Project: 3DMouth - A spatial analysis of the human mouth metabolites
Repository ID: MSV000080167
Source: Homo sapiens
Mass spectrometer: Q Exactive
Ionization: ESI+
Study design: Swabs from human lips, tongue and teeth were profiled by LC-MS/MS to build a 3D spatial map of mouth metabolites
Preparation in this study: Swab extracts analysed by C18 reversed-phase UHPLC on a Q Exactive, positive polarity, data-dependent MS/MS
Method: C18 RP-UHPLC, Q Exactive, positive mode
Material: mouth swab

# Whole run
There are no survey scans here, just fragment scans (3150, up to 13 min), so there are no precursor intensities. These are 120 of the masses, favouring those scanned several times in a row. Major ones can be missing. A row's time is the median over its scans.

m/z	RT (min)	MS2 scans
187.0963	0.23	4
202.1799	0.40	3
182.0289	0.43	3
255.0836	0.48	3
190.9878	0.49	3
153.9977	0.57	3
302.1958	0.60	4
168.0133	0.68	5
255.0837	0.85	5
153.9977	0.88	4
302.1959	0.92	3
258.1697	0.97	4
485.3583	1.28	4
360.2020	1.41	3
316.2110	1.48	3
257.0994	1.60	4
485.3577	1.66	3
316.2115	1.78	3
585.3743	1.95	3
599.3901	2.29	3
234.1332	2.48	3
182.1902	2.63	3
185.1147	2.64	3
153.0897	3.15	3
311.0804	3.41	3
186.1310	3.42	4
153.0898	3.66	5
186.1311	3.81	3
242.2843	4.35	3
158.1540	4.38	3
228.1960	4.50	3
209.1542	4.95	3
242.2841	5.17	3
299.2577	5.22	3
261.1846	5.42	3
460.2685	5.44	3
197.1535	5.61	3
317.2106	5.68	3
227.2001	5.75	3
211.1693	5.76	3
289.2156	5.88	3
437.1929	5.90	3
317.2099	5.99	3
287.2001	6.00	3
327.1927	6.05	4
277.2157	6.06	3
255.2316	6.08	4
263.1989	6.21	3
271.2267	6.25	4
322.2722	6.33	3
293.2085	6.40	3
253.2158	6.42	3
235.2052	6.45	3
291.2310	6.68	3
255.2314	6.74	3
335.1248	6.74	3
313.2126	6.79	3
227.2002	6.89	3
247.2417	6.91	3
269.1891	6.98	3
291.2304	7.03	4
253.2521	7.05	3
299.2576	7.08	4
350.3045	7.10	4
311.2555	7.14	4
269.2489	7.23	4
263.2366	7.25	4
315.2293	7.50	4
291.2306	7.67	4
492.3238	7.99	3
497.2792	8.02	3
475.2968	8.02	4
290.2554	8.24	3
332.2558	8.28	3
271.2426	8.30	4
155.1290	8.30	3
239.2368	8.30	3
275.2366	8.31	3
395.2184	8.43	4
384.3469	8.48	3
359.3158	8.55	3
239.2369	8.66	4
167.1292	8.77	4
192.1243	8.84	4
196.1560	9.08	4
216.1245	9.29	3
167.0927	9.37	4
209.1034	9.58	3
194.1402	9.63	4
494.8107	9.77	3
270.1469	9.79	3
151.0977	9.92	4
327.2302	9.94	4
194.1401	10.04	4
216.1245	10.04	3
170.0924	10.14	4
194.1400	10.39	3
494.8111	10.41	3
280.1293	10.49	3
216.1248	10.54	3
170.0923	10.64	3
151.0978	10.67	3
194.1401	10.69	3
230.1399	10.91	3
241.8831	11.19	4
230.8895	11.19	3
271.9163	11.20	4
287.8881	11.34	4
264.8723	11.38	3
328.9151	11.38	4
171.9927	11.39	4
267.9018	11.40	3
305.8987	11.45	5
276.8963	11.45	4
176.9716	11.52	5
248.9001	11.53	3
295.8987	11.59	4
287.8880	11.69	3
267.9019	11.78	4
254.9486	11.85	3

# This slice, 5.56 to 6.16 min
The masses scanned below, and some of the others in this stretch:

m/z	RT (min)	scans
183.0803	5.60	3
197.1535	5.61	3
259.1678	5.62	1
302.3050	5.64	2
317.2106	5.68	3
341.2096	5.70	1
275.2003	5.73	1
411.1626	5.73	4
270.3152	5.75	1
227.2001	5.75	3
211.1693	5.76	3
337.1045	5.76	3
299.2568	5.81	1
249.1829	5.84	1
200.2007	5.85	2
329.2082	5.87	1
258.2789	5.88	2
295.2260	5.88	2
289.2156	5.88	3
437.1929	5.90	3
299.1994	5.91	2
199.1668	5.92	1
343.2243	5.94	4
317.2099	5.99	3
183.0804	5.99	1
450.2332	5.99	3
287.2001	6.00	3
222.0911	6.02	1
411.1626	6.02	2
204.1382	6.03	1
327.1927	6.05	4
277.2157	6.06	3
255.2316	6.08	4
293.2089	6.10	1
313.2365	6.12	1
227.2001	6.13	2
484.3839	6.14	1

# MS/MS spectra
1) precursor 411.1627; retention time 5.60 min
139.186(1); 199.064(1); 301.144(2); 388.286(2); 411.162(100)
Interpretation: Tentative composition C18H28NaO9+. Another ion of the same compound would help confirm this.

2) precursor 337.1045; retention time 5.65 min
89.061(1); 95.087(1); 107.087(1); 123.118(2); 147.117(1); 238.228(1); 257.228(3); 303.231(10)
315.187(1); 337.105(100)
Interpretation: Composition C18H18NaO5+; not identified further. Another ion of the same compound would help confirm this.

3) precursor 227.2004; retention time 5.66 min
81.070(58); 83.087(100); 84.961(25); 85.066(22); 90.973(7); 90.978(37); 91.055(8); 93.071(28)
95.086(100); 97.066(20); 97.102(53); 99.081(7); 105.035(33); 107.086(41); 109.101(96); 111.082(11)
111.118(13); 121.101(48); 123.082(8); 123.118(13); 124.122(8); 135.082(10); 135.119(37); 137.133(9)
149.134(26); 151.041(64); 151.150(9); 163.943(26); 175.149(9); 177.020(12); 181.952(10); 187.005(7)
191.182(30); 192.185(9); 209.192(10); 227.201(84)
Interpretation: Ion C14H27O2+, likely [M+H]+ of C14H26O2; structure open.
Annotated peaks:
227.201: C14H27O2+ precursor
175.149: C13H19+
137.133: C10H17+ loss of C4H10O2
121.101: C9H13+
111.118: C8H15+ loss of C6H12O2
111.082: C7H11O+ loss of C7H16O
109.101: C8H13+ loss of C6H14O2
107.086: C8H11+
99.081: C6H11O+ loss of C8H16O
97.102: C7H13+ loss of C7H14O2
97.066: C6H9O+ loss of C8H18O
95.086: C7H11+ loss of C7H16O2
91.055: C7H7+
85.066: C5H9O+ loss of C9H18O
81.070: C6H9+ loss of C8H18O2

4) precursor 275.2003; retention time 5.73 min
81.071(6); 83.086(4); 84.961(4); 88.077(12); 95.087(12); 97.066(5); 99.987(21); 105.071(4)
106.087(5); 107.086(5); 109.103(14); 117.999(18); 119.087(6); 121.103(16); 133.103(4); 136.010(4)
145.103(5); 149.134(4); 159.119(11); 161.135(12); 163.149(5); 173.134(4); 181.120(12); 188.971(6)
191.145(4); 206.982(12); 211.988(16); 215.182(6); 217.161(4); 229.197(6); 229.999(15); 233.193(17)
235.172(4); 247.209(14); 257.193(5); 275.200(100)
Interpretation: Tentative composition C18H27O2+. A better scan would help confirm this.

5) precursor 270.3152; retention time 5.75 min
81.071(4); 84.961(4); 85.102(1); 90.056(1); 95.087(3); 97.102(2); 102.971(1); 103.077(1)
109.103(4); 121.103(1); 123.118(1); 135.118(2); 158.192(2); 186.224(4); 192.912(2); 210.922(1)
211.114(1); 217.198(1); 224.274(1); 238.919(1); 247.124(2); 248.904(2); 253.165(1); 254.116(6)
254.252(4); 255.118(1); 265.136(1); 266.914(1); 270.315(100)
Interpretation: Tentative composition C18H40N+.

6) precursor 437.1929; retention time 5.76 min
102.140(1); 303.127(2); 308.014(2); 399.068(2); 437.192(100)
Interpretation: Tentative composition C24H30NaO6+. A better scan would help confirm this.

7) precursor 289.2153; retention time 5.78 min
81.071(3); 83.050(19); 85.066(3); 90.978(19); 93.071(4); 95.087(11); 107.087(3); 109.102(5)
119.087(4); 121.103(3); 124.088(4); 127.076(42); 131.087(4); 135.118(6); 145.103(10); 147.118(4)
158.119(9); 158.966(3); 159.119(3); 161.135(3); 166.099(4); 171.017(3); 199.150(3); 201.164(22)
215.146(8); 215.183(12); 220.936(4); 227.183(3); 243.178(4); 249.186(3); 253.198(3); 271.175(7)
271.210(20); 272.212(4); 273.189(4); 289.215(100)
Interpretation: By mass alone: 147.118 C11H15+, 135.118 C10H15+, 109.102 C8H13+, 93.071 C7H9+, 85.066 C5H9O+, 83.050 C5H7O+, 81.071 C6H9+.

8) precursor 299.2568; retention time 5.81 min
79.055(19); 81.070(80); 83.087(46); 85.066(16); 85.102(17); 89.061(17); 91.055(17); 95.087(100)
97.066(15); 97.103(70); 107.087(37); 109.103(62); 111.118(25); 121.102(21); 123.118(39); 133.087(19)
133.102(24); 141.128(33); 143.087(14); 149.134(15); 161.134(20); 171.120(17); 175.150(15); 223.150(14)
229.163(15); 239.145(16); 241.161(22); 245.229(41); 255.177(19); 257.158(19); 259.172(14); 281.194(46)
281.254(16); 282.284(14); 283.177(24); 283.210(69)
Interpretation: Tentative composition C18H35O3+.

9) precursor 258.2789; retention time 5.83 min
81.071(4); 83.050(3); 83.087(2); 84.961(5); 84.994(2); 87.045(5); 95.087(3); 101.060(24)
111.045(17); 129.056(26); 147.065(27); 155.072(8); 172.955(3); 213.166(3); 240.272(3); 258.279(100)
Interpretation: Not annotated.

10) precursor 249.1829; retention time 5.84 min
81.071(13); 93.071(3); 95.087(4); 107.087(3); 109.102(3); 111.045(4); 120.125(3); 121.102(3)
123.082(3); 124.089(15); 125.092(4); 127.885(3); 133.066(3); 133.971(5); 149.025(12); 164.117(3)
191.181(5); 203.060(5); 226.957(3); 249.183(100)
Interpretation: Ion C14H26NaO2+, likely [M+Na]+ of C14H26O2; structure open. Another ion of the same compound would help confirm this.
Annotated peaks:
249.183: C14H26NaO2+ precursor
191.181: C14H23+
123.082: C8H11O+
121.102: C9H13+
109.102: C8H13+ loss of C6H13NaO2
95.087: C7H11+ loss of C7H15NaO2
93.071: C7H9+
81.071: C6H9+ loss of C8H17NaO2

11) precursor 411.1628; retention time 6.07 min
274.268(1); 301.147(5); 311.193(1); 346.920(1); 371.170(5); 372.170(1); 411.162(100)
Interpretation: Tentative composition C18H28NaO9+. Another ion of the same compound would help confirm this.

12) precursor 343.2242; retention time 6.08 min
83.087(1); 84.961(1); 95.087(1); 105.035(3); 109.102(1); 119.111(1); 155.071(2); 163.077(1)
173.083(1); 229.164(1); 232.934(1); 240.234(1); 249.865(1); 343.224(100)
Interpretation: Tentative composition C20H32NaO3+.

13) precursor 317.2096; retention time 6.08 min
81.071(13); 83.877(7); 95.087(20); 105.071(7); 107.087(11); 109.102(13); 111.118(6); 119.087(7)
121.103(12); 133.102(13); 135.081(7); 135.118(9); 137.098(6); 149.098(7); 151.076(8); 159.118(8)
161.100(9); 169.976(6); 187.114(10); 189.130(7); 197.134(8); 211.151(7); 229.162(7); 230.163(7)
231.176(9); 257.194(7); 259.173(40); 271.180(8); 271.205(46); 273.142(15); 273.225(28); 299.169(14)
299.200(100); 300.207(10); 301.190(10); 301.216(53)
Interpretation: Candidate ion formulas, none certain: C20H29O3+ 0.88; C18H30NaO3+ 0.11. Assuming C20H29O3+: peaks explained: 299.200 C20H27O2+, 271.205 C19H27O+, 231.176 C16H23O+, 151.076 C9H11O2+, 135.118 C10H15+, 135.081 C9H11O+, 133.102 C10H13+, 121.103 C9H13+, 119.087 C9H11+, 111.118 C8H15+, 109.102 C8H13+, 107.087 C8H11+, 105.071 C8H9+, 95.087 C7H11+, 81.071 C6H9+. Losses from the precursor: H2O to 299.200, CH2O2 to 271.205.

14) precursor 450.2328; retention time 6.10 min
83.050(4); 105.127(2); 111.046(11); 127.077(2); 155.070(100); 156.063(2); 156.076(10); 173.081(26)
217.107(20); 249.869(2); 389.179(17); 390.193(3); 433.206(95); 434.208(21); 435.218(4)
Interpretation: Composition C20H36NO10+; not identified further. Another ion of the same compound would help confirm this.

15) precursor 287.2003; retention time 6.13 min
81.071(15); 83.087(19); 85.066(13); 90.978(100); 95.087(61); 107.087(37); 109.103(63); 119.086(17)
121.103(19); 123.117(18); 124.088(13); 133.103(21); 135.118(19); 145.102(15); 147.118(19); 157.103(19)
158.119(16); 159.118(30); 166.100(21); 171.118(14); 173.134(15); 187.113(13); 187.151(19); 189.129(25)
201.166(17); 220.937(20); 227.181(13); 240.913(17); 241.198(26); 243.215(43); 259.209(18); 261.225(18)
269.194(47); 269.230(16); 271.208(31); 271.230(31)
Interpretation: By mass alone: 171.118 C13H15+, 159.118 C12H15+, 157.103 C12H13+, 147.118 C11H15+, 145.102 C11H13+, 123.117 C9H15+, 119.086 C9H11+, 81.071 C6H9+.

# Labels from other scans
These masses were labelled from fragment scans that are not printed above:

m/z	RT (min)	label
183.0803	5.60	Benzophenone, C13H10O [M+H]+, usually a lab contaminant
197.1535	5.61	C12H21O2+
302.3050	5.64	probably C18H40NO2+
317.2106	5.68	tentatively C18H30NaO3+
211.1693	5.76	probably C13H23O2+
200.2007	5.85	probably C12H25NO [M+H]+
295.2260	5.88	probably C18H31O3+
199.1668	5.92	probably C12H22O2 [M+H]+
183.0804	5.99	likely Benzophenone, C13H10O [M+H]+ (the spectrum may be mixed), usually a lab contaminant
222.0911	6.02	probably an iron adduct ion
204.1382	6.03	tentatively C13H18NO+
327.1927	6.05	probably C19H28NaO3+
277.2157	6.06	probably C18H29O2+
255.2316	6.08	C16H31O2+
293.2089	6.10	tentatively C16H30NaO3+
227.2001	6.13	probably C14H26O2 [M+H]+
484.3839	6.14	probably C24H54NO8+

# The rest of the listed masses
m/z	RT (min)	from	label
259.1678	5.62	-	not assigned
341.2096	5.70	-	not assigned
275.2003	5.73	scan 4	tentatively C18H27O2+
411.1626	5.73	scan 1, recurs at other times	tentatively C18H28NaO9+ (perhaps background, or a peak's tail)
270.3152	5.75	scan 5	tentatively C18H40N+
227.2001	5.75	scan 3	probably C14H26O2 [M+H]+
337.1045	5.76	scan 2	probably C18H18NaO5+
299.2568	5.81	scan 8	tentatively C18H35O3+
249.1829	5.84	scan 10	probably C14H26O2 [M+Na]+
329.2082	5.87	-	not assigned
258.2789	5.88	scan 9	not assigned
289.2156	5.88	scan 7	not assigned
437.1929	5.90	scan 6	tentatively C24H30NaO6+
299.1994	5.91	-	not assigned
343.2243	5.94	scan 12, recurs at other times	tentatively C20H32NaO3+ (perhaps background, or a peak's tail)
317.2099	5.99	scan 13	not assigned
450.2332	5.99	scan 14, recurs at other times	probably C20H36NO10+ (perhaps background, or a peak's tail)
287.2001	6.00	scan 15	not assigned
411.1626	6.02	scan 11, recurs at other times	tentatively C18H28NaO9+ (perhaps background, or a peak's tail)
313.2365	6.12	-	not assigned